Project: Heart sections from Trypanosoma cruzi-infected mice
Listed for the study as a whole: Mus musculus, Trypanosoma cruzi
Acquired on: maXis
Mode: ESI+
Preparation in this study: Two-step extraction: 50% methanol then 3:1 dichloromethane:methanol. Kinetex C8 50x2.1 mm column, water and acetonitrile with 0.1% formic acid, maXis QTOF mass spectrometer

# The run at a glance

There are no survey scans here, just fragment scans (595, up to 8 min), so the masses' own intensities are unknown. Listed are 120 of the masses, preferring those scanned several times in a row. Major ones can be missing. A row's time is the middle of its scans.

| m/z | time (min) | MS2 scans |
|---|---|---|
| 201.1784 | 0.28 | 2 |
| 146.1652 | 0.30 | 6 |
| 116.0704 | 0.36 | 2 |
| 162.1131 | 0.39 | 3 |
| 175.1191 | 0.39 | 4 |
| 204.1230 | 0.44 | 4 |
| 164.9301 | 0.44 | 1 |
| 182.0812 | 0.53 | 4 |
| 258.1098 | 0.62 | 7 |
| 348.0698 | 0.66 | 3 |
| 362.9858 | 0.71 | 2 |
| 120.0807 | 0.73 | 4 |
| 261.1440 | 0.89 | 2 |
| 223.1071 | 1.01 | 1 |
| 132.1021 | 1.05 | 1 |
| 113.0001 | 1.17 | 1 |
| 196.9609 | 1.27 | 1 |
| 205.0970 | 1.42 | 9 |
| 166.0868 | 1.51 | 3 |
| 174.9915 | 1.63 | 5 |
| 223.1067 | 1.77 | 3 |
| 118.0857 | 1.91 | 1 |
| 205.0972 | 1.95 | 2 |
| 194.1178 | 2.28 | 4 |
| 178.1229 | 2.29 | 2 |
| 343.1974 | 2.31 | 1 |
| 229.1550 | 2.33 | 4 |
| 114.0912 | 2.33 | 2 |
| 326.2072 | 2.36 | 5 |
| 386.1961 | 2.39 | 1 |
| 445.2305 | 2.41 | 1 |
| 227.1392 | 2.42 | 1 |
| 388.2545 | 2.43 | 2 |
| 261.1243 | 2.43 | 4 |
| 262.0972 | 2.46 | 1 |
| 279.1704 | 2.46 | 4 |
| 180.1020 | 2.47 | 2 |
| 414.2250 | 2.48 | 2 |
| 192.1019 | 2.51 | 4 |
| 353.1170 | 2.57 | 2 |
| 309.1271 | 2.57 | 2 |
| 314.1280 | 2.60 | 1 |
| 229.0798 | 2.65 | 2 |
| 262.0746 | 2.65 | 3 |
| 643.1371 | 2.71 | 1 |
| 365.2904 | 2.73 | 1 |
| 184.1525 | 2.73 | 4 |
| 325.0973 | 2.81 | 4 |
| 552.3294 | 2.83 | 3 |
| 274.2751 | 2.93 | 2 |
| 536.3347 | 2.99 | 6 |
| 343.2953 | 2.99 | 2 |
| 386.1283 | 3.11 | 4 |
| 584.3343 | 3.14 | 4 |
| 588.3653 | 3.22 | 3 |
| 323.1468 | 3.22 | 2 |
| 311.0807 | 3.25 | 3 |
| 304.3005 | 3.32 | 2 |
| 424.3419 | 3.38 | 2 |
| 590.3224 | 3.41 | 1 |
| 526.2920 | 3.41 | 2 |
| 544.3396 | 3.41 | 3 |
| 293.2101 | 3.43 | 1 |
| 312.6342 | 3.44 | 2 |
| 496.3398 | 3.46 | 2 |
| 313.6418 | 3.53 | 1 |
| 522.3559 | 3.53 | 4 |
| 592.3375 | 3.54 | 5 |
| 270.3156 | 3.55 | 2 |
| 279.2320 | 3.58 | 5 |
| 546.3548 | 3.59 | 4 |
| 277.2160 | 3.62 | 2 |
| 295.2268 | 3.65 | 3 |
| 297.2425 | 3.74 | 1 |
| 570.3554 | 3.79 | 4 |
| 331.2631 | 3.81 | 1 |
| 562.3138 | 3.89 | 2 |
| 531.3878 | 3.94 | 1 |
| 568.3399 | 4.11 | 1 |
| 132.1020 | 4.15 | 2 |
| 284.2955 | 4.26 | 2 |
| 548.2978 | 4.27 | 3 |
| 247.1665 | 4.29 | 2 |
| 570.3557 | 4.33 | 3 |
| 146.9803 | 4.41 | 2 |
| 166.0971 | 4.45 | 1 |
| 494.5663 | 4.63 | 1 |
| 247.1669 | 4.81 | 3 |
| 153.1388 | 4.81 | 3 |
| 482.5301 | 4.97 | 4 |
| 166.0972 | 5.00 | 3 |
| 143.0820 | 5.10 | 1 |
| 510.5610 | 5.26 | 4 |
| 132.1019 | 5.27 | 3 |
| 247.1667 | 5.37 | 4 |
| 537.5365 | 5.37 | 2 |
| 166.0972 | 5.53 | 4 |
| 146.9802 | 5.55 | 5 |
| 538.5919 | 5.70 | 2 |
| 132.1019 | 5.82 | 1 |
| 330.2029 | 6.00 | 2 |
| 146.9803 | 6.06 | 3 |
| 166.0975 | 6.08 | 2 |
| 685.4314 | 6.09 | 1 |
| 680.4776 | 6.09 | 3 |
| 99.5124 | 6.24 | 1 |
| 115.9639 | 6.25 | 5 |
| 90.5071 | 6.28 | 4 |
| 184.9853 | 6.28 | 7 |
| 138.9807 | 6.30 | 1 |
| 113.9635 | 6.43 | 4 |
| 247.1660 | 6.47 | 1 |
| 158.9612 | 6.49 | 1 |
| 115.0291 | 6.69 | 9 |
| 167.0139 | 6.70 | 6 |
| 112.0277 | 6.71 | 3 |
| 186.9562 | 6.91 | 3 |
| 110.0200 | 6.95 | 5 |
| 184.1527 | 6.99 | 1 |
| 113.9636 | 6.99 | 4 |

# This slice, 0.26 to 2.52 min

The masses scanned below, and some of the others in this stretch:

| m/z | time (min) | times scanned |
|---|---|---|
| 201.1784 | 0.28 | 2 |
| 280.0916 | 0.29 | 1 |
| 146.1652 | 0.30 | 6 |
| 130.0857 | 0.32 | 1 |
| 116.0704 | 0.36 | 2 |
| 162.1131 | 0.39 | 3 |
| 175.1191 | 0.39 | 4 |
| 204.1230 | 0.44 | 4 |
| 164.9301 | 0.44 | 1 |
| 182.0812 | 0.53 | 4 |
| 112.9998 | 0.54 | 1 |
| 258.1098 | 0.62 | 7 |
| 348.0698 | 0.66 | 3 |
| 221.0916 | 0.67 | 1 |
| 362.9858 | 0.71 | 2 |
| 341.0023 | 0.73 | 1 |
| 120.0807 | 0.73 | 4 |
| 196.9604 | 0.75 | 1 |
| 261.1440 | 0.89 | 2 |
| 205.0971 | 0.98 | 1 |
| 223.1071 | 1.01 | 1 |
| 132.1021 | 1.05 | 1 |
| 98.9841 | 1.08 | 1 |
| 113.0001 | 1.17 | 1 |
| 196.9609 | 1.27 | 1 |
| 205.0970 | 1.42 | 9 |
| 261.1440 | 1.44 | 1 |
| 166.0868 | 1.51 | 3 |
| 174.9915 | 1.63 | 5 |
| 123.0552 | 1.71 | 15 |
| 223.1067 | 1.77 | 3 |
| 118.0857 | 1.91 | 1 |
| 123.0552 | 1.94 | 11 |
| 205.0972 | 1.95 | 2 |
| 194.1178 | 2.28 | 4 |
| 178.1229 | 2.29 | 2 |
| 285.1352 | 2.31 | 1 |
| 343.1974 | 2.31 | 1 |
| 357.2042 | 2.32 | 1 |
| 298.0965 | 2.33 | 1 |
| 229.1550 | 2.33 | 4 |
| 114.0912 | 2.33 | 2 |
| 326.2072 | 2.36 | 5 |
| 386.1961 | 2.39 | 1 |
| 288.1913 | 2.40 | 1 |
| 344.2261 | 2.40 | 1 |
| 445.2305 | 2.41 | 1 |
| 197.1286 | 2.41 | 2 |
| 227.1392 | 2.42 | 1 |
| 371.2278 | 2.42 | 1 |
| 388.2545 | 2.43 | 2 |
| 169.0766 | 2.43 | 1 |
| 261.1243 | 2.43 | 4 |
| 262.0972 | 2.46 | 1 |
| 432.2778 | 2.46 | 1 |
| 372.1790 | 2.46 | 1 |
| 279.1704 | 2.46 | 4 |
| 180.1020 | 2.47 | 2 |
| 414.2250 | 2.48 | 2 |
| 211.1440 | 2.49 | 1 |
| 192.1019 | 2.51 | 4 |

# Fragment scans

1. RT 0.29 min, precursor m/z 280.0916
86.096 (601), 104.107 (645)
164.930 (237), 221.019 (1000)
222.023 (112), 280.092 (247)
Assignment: Best structure, with high confidence: Glycero-3-phosphocholine, C[N+](C)(C)CCOP(=O)([O-])OCC(O)CO (C8H20NO6P, [M+Na]+). (p = 0.94).
Annotated peaks:
- 86.096 C5H12N+
- 104.107 C5H14NO+ choline
- 221.019 C5H11NaO6P+ from *CCOP(=O)([O-])OCC(O)CO
- 280.092 C8H20NNaO6P+ precursor
Ranked candidates for C8H20NO6P [M+Na]+:
- Glycero-3-phosphocholine, C[N+](C)(C)CCOP(=O)([O-])OCC(O)CO (0.94)
- not listed (0.06)

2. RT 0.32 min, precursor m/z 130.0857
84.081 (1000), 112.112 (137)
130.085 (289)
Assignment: C6H12NO2+; most likely C6H11NO2 as [M+H]+. No structure assigned. (p = 0.98).
Annotated peaks:
- 84.081 C5H10N+
- 130.085 C6H12NO2+ precursor
Ranked candidates for C6H11NO2 [M+H]+:
- cycloleucine, NC1(C(=O)O)CCCC1 (0.30)
- not listed (0.70)

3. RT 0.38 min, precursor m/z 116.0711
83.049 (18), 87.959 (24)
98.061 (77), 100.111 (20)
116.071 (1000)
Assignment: Composition C5H10NO2+; not identified further. May be an in-source fragment. (p = 0.96).
Annotated peaks:
- 98.061 C5H8NO+
- 116.071 C5H10NO2+ precursor

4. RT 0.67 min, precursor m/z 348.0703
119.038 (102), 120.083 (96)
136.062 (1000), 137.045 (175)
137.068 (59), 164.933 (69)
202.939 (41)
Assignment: C10H15N5O7P+; most likely C10H14N5O7P as [M+H]+. No structure assigned. (p = 0.90).
Ranked candidates for C10H14N5O7P [M+H]+:
- 2'-Adenylic acid, Nc1ncnc2c1ncn2C1OC(CO)C(O)C1OP(=O)(O)O (0.24)
- adenosine 5'-monophosphate, Nc1ncnc2c1ncn2C1OC(COP(=O)(O)O)C(O)C1O (0.06)
- 3'-AMP, Nc1ncnc2c1ncn2C1OC(CO)C(OP(=O)(O)O)C1O (0.06)
- Alpha-adenosine monophosphate, Nc1ncnc2ncn(C3OC(COP(=O)(O)O)C(O)C3O)c12 (0.03)
- not listed (0.61)

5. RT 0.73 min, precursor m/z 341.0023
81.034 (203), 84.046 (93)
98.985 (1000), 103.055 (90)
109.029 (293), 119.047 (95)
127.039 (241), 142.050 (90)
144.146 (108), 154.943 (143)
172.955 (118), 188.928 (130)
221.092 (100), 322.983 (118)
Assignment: Composition C6H15O12P2+; not identified further. (p = 0.97).
Annotated peaks:
- 81.034 C5H5O+
- 98.985 H4O4P+
- 109.029 C6H5O2+
- 127.039 C6H7O3+
Ranked candidates for C6H14O12P2 [M+H]+:
- 1,6-di-O-phosphono-fructose, O=C(COP(=O)(O)O)C(O)C(O)C(O)COP(=O)(O)O (0.21)
- Glucose-1,6-diphosphate, O=P(O)(O)OCC1OC(OP(=O)(O)O)C(O)C(O)C1O (0.11)
- not listed (0.68)

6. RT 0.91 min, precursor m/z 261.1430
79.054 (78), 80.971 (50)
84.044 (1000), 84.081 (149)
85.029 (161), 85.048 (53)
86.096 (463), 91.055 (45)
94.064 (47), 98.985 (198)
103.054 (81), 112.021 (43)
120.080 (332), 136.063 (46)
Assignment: C11H21N2O5+; most likely C11H20N2O5 as [M+H]+. No structure assigned. (p = 0.79).
Annotated peaks:
- 79.054 C6H7+
- 84.044 C4H6NO+
- 84.081 C5H10N+
- 85.029 C4H5O2+
- 86.096 C5H12N+
- 91.055 C7H7+
- 94.064 C6H8N+
- 103.054 C8H7+
- 120.080 C8H10N+
Ranked candidates for C11H20N2O5 [M+H]+:
- gamma-Glu-Ile, CCC(C)C(NC(=O)CCC(N)C(=O)O)C(=O)O (0.05)
- Glu-Leu, CC(C)CC(NC(=O)C(N)CCC(=O)O)C(=O)O (0.04)
- 2-[[(4S)-4-amino-4-carboxybutanoyl]amino]hexanoic acid, CCCCC(NC(=O)CCC(N)C(=O)O)C(=O)O (0.03)
- not listed (0.88)

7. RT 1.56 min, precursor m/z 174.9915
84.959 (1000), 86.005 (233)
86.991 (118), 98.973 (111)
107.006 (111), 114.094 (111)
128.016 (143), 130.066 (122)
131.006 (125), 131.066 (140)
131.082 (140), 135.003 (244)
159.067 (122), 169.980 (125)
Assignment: Likely inorganic or metal-containing ion. A better scan would help confirm this. (p = 0.75)

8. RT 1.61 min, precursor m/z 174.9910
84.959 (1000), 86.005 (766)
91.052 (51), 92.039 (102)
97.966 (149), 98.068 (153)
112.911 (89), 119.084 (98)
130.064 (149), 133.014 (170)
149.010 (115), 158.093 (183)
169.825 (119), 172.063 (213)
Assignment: Likely inorganic or metal-containing ion. A better scan would help confirm this. (p = 0.75)

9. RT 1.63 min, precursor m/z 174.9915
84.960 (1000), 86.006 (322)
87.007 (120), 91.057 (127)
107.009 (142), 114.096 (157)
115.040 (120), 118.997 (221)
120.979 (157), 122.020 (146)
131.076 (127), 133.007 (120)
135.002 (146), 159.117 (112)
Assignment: Likely inorganic or metal-containing ion. A better scan would help confirm this. (p = 0.75)

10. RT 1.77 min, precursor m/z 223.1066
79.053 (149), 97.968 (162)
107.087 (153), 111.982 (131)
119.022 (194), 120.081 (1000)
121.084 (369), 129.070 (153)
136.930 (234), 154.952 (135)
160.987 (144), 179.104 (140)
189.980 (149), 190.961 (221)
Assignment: Composition C11H15N2O3+; not identified further. A better scan would help confirm this. Some main peaks are unassigned, so the spectrum may be mixed.

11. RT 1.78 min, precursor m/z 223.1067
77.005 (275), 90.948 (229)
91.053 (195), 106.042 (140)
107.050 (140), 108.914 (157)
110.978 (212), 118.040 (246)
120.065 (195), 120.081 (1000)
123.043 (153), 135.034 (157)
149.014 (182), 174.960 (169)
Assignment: C11H15N2O3+; most likely C11H14N2O3 as [M+H]+. No structure assigned. A better scan would help confirm this. (p = 0.86).
Annotated peaks:
- 91.053 C7H7+
- 107.050 C7H7O+
- 120.065 C4H10NO3+
- 120.081 C8H10N+
- 123.043 C7H7O2+
Ranked candidates for C11H14N2O3 [M+H]+:
- Glycyl-phenylalanine, NCC(=O)NC(Cc1ccccc1)C(=O)O (0.07)
- 2-(methylcarbamoylamino)-3-phenylpropanoic acid, CNC(=O)NC(Cc1ccccc1)C(=O)O (0.05)
- not listed (0.88)

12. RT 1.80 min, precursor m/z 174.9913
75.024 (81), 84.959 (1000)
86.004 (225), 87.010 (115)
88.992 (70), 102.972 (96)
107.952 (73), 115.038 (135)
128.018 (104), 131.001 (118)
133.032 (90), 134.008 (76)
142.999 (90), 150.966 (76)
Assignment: Likely inorganic or metal-containing ion. A better scan would help confirm this. (p = 0.74)

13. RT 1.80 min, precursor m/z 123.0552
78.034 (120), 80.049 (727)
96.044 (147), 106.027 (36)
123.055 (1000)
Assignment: [M+H]+ of C6H6N2O, probably Nicotinamide, NC(=O)c1cccnc1. (p = 0.90).
Annotated peaks:
- 78.034 C5H4N+
- 80.049 C5H6N+
- 96.044 C5H6NO+
- 123.055 C6H7N2O+ precursor
Ranked candidates for C6H6N2O [M+H]+:
- Nicotinamide, NC(=O)c1cccnc1 (0.90)
- not listed (0.10)

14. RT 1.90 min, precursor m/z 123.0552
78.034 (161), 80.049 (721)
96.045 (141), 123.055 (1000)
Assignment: [M+H]+ of C6H6N2O, probably Nicotinamide, NC(=O)c1cccnc1. (p = 0.90).
Annotated peaks:
- 78.034 C5H4N+
- 80.049 C5H6N+
- 96.045 C5H6NO+
- 123.055 C6H7N2O+ precursor
Ranked candidates for C6H6N2O [M+H]+:
- Nicotinamide, NC(=O)c1cccnc1 (0.90)
- not listed (0.10)

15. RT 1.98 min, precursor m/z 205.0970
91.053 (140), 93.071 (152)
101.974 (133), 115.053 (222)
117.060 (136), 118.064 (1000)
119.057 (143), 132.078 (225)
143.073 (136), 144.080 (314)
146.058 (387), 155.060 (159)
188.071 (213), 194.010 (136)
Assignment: C11H13N2O2+; most likely C11H12N2O2 as [M+H]+. No structure assigned. (p = 0.90). Class: Indoles and derivatives.
Annotated peaks:
- 91.053 C7H7+
- 93.071 C7H9+
- 115.053 C9H7+
- 118.064 C8H8N+
- 144.080 C10H10N+
- 155.060 C10H7N2+
- 188.071 C11H10NO2+
Ranked candidates for C11H12N2O2 [M+H]+:
- Tryptophan, NC(Cc1c[nH]c2ccccc12)C(=O)O (0.39)
- not listed (0.61)

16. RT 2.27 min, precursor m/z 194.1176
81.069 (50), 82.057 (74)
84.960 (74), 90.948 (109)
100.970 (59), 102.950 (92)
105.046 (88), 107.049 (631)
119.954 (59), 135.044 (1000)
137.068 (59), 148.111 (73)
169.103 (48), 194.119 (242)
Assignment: Composition C11H16NO2+; not identified further. A better scan would help confirm this. (p = 0.98).
Annotated peaks:
- 81.069 C6H9+
- 107.049 C7H7O+
- 135.044 C8H7O2+
- 148.111 C10H14N+
- 194.119 C11H16NO2+ precursor

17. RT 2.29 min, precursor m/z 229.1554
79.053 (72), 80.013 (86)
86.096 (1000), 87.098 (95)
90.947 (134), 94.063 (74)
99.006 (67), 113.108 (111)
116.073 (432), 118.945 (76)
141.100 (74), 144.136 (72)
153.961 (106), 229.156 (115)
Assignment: C11H21N2O3+; most likely C11H20N2O3 as [M+H]+. No structure assigned. (p = 0.78).
Annotated peaks:
- 79.053 C6H7+
- 80.013 C4H2NO+
- 86.096 C5H12N+
- 99.006 C4H3O3+
- 113.108 C6H13N2+
- 229.156 C11H21N2O3+ precursor
Ranked candidates for C11H20N2O3 [M+H]+:
- Leucylproline, CC(C)CC(N)C(=O)N1CCCC1C(=O)O (0.14)
- H-Ile-Pro-OH, CCC(C)C(N)C(=O)N1CCCC1C(=O)O (0.04)
- CC=C(NC(=O)C(N)CC(C)C)C(=O)OC (in silico) (0.03)
- not listed (0.79)

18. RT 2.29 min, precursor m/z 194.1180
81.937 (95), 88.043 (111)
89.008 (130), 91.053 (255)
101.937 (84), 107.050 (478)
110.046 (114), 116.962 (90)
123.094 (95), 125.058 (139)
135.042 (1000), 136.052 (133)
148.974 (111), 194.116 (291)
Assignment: Ion formula probably C11H16NO2+. Some main peaks are unassigned, so the spectrum may be mixed.

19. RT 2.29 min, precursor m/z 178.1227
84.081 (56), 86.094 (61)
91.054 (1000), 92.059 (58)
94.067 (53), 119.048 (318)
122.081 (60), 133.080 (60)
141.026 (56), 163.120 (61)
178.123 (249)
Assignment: Composition C11H16NO+; not identified further. A better scan would help confirm this. (p = 0.97).
Annotated peaks:
- 84.081 C5H10N+
- 91.054 C7H7+
- 119.048 C8H7O+
- 178.123 C11H16NO+ precursor

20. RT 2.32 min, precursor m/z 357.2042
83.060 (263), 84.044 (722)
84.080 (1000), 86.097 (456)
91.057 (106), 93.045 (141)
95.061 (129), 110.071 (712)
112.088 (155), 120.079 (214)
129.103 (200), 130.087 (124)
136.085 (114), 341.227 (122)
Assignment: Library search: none. No confident formula. Low-mass fragments fit 95.061 C5H7N2+, 86.097 C5H12N+, 84.080 C5H10N+. Possible markers: 86.097 (leucine or isoleucine immonium), 84.080 (lysine or pipecolate immonium).

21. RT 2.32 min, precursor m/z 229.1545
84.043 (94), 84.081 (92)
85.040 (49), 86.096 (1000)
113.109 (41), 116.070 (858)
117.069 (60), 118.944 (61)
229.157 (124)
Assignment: C11H21N2O3+; most likely C11H20N2O3 as [M+H]+. No structure assigned. (p = 0.95).
Annotated peaks:
- 84.043 C4H6NO+
- 84.081 C5H10N+
- 85.040 C3H5N2O+
- 86.096 C5H12N+
- 113.109 C6H13N2+
- 116.070 C5H10NO2+
- 117.069 C9H9+
- 229.157 C11H21N2O3+ precursor
Ranked candidates for C11H20N2O3 [M+H]+:
- H-Ile-Pro-OH, CCC(C)C(N)C(=O)N1CCCC1C(=O)O (0.18)
- Leucylproline, CC(C)CC(N)C(=O)N1CCCC1C(=O)O (0.14)
- not listed (0.68)

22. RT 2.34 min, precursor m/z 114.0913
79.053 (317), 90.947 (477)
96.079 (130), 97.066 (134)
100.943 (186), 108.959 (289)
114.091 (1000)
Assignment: C6H12NO+; most likely C6H11NO as [M+H]+. No structure assigned.

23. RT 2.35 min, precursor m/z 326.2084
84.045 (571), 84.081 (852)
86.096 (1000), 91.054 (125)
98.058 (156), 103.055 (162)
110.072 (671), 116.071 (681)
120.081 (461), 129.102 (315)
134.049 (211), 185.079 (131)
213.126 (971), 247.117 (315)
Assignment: C16H28N3O4+; most likely C16H27N3O4 as [M+H]+. No structure assigned. A better scan would help confirm this. (p = 0.74).
Annotated peaks:
- 84.045 C4H6NO+
- 84.081 C5H10N+
- 86.096 C5H12N+
- 91.054 C7H7+
- 103.055 C8H7+
- 110.072 C5H8N3+
- 116.071 C5H10NO2+
- 120.081 C8H10N+
- 129.102 C6H13N2O+
Ranked candidates for C16H27N3O4 [M+H]+:
- Ile-Pro-Pro, CCC(C)C(N)C(=O)N1CCCC1C(=O)N1CCCC1C(=O)O (0.28)
- Leu-Pro-Pro, CC(C)CC(N)C(=O)N1CCCC1C(=O)N1CCCC1C(=O)O (0.17)
- not listed (0.55)

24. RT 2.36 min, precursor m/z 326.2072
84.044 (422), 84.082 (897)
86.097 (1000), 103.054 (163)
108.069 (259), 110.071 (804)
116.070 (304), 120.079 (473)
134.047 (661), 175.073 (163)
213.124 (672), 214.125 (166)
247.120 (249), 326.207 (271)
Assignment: C16H28N3O4+; most likely C16H27N3O4 as [M+H]+. No structure assigned. A better scan would help confirm this. (p = 0.75).
Annotated peaks:
- 84.044 C4H6NO+
- 84.082 C5H10N+
- 86.097 C5H12N+
- 103.054 C8H7+
- 110.071 C5H8N3+
- 116.070 C5H10NO2+
- 120.079 C8H10N+
- 213.124 C10H17N2O3+
- 326.207 C16H28N3O4+ precursor
Ranked candidates for C16H27N3O4 [M+H]+:
- Ile-Pro-Pro, CCC(C)C(N)C(=O)N1CCCC1C(=O)N1CCCC1C(=O)O (0.28)
- Leu-Pro-Pro, CC(C)CC(N)C(=O)N1CCCC1C(=O)N1CCCC1C(=O)O (0.17)
- not listed (0.55)

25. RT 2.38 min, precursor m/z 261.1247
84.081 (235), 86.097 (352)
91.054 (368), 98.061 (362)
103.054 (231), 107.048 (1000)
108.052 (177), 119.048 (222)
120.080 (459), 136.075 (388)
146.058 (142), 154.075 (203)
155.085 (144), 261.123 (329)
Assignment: [M+H]+ of C14H16N2O3; probably cyclo(tyrosyl-prolyl), O=C1NC(Cc2ccc(O)cc2)C(=O)N2CCCC12 or a near isomer. (p = 0.82).
Annotated peaks:
- 84.081 C5H10N+
- 86.097 C5H12N+
- 91.054 C7H7+
- 98.061 C5H8NO+
- 103.054 C8H7+
- 107.048 C7H7O+
- 119.048 C8H7O+
- 120.080 C8H10N+
- 136.075 C8H10NO+
- 155.085 C12H11+
- 261.123 C14H17N2O3+ precursor

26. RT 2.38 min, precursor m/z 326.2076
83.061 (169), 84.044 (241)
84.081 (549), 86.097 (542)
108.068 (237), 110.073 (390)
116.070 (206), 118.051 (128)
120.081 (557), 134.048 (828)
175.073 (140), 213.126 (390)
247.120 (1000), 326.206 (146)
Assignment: C16H28N3O4+; most likely C16H27N3O4 as [M+H]+. No structure assigned. A better scan would help confirm this. (p = 0.76).
Annotated peaks:
- 83.061 C4H7N2+
- 84.044 C4H6NO+
- 84.081 C5H10N+
- 86.097 C5H12N+
- 116.070 C5H10NO2+
- 118.051 C4H8NO3+
- 120.081 C8H10N+
- 175.073 C6H11N2O4+
- 326.206 C16H28N3O4+ precursor
Ranked candidates for C16H27N3O4 [M+H]+:
- Ile-Pro-Pro, CCC(C)C(N)C(=O)N1CCCC1C(=O)N1CCCC1C(=O)O (0.28)
- Leu-Pro-Pro, CC(C)CC(N)C(=O)N1CCCC1C(=O)N1CCCC1C(=O)O (0.17)
- not listed (0.55)

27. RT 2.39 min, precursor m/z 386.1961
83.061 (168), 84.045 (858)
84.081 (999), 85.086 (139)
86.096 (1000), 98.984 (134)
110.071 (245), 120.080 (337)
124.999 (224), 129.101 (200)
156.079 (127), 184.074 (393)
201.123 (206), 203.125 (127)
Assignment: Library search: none. No confident formula. Low-mass fragments fit 86.096 C5H12N+, 84.081 C5H10N+, 84.045 C4H6NO+, 83.061 C4H7N2+. Possible markers: 84.081 (lysine or pipecolate immonium), 84.045 (glutamate or glutamine fragment).

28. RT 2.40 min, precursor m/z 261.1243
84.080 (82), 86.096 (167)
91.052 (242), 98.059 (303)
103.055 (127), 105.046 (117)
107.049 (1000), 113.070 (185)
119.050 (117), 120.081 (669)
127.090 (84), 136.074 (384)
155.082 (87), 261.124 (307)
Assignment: [M+H]+ of C14H16N2O3; probably cyclo(tyrosyl-prolyl), O=C1NC(Cc2ccc(O)cc2)C(=O)N2CCCC12 or a near isomer. (p = 0.82).
Annotated peaks:
- 84.080 C5H10N+
- 86.096 C5H12N+
- 98.059 C5H8NO+
- 103.055 C8H7+
- 105.046 C6H5N2+
- 107.049 C7H7O+
- 113.070 C5H9N2O+
- 119.050 C8H7O+
- 120.081 C8H10N+
- 155.082 C7H11N2O2+
- 261.124 C14H17N2O3+ precursor

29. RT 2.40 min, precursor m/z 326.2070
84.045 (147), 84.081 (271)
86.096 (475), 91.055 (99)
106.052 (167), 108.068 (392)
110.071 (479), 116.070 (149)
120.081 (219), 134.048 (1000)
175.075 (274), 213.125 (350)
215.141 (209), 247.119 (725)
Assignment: Ion formula probably C16H28N3O4+. A better scan would help confirm this. (p = 0.70).
Annotated peaks:
- 84.045 C4H6NO+
- 84.081 C5H10N+
- 86.096 C5H12N+
- 91.055 C7H7+
- 110.071 C5H8N3+
- 116.070 C5H10NO2+
- 120.081 C8H10N+
- 175.075 C11H11O2+
- 213.125 C10H17N2O3+
- 215.141 C10H19N2O3+
Ranked candidates for C16H27N3O4 [M+H]+:
- Ile-Pro-Pro, CCC(C)C(N)C(=O)N1CCCC1C(=O)N1CCCC1C(=O)O (0.24)
- Leu-Pro-Pro, CC(C)CC(N)C(=O)N1CCCC1C(=O)N1CCCC1C(=O)O (0.15)
- not listed (0.61)

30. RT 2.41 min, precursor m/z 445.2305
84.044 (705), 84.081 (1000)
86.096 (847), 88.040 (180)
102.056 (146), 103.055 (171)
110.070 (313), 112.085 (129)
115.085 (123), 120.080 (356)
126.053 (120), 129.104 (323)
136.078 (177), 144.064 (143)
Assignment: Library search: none. No confident formula. Low-mass fragments fit 129.104 C6H13N2O+, 115.085 C5H11N2O+, 103.055 C8H7+, 102.056 C4H8NO2+, 88.040 C3H6NO2+, 86.096 C5H12N+, 84.081 C5H10N+. Possible markers: 84.081 (lysine or pipecolate immonium).

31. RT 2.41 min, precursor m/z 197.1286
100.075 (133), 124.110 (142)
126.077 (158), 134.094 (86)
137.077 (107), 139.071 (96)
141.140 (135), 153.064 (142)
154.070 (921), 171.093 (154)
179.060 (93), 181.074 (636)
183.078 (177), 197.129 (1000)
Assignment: Ion formula probably C10H17N2O2+. Some main peaks are unassigned, so the spectrum may be mixed.

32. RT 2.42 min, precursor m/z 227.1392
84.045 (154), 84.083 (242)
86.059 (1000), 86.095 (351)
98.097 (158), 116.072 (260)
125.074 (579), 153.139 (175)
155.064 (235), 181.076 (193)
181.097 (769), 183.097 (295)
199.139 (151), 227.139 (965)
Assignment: Ion formula probably C11H19N2O3+. (p = 0.55).
Annotated peaks:
- 84.045 C4H6NO+
- 86.059 C4H8NO+
- 86.095 C5H12N+
- 98.097 C6H12N+
- 116.072 C5H10NO2+
- 153.139 C9H17N2+
- 181.097 C9H13N2O2+
- 227.139 C11H19N2O3+ precursor

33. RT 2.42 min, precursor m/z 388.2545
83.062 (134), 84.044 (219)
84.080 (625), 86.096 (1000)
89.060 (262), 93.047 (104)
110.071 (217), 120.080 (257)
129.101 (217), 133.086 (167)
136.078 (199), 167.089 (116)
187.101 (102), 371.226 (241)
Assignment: Ion formula probably C16H38NO9+. A better scan would help confirm this. (p = 0.72).
Annotated peaks:
- 89.060 C4H9O2+
- 133.086 C6H13O3+
- 371.226 C16H35O9+

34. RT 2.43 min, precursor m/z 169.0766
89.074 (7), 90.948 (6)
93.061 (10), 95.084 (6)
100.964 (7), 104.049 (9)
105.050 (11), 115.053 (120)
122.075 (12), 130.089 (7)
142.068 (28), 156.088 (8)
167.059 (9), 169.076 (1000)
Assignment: Ion formula probably C11H9N2+. This spectrum alone may not be enough to confirm it. (p = 0.53).
Annotated peaks:
- 104.049 C7H6N+
- 115.053 C9H7+
- 169.076 C11H9N2+ precursor
Ranked candidates for C11H8N2 [M+H]+:
- Norharman, c1ccc2c(c1)[nH]c1cnccc12 (0.28)
- not listed (0.72)

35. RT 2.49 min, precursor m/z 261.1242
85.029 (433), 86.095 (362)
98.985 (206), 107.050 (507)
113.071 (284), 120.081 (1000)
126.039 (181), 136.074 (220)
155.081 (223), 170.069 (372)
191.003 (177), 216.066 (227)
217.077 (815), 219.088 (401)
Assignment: Ion formula probably C14H17N2O3+. (p = 0.66).
Annotated peaks:
- 85.029 C4H5O2+
- 86.095 C5H12N+
- 107.050 C7H7O+
- 113.071 C5H9N2O+
- 120.081 C8H10N+
- 136.074 C8H10NO+
- 155.081 C7H11N2O2+
- 216.066 C12H10NO3+
Ranked candidates for C14H16N2O3 [M+H]+:
- cyclo(tyrosyl-prolyl), O=C1NC(Cc2ccc(O)cc2)C(=O)N2CCCC12 (0.36)
- not listed (0.64)

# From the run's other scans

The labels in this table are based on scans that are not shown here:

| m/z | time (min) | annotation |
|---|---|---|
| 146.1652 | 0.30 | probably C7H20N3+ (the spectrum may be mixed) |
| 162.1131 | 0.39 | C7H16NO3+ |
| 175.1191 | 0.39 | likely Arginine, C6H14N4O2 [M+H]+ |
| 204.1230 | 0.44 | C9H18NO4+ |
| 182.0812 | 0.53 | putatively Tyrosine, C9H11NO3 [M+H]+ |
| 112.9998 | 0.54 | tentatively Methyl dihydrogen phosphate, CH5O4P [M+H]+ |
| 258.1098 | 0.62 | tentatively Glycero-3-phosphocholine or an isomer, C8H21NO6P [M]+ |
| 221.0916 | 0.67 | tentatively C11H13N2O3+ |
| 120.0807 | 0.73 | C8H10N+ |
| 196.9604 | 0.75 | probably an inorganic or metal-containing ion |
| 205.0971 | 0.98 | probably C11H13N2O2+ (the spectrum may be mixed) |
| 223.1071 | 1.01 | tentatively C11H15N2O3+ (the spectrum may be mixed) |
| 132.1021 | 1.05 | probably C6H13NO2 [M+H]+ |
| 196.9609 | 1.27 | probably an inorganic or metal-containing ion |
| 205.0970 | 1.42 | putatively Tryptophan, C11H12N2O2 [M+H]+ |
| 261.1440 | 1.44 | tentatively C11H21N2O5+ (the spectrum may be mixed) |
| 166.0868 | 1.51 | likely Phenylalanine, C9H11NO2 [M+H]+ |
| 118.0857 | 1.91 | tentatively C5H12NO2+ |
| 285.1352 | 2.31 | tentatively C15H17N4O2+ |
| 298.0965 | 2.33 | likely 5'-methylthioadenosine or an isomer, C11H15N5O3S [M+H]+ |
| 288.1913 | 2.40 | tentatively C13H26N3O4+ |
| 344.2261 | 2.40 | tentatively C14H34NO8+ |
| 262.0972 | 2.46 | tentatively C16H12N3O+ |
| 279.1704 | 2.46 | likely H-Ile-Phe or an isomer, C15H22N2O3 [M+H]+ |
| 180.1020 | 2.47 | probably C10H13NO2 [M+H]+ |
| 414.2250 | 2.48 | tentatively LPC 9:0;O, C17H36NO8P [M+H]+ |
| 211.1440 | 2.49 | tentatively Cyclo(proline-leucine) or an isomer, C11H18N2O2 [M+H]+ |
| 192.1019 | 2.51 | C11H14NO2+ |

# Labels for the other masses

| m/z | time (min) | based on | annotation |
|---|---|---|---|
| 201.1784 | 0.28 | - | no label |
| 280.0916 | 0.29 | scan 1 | Glycero-3-phosphocholine, C8H20NO6P [M+Na]+ |
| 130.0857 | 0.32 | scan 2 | probably C6H11NO2 [M+H]+ |
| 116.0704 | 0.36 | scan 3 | C5H10NO2+ |
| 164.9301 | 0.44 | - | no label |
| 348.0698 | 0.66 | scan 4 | probably C10H14N5O7P [M+H]+ |
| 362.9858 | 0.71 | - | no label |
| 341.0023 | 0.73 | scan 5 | C6H15O12P2+ |
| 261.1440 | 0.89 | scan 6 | probably C11H20N2O5 [M+H]+ |
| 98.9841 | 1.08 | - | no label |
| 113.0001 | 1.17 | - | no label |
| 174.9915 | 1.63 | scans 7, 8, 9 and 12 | probably an inorganic or metal-containing ion |
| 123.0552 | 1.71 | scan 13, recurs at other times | likely Nicotinamide, C6H6N2O [M+H]+ (perhaps background, or a peak's tail) |
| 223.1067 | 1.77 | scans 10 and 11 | probably C11H14N2O3 [M+H]+ |
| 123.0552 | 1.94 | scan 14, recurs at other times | likely Nicotinamide, C6H6N2O [M+H]+ (perhaps background, or a peak's tail) |
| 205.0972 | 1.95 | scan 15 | probably C11H12N2O2 [M+H]+ |
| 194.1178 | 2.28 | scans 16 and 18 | probably C11H16NO2+ |
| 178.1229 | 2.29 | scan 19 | probably C11H16NO+ |
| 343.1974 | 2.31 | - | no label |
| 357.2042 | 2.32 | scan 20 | no label |
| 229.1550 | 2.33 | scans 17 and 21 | probably C11H20N2O3 [M+H]+ |
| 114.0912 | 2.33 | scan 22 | probably C6H11NO [M+H]+ |
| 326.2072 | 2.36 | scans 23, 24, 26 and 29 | probably C16H27N3O4 [M+H]+ |
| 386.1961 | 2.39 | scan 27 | no label |
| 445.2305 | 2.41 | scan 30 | no label |
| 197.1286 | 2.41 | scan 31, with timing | probably [M+NH4]+ of the molecule that gives 180.1020 (C10H13NO2) |
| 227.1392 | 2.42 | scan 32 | tentatively C11H19N2O3+ |
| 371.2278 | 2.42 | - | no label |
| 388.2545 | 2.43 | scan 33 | tentatively C16H38NO9+ |
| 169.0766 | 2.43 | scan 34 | tentatively C11H9N2+ |
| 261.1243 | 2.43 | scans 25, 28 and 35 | likely cyclo(tyrosyl-prolyl) or an isomer, C14H16N2O3 [M+H]+ |
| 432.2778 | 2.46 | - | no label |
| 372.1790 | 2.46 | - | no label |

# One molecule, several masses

- At 2.47 min, 2 masses probably come from one molecule, C10H13NO2: 180.1020 [M+H]+ and 197.1286 [M+NH4]+.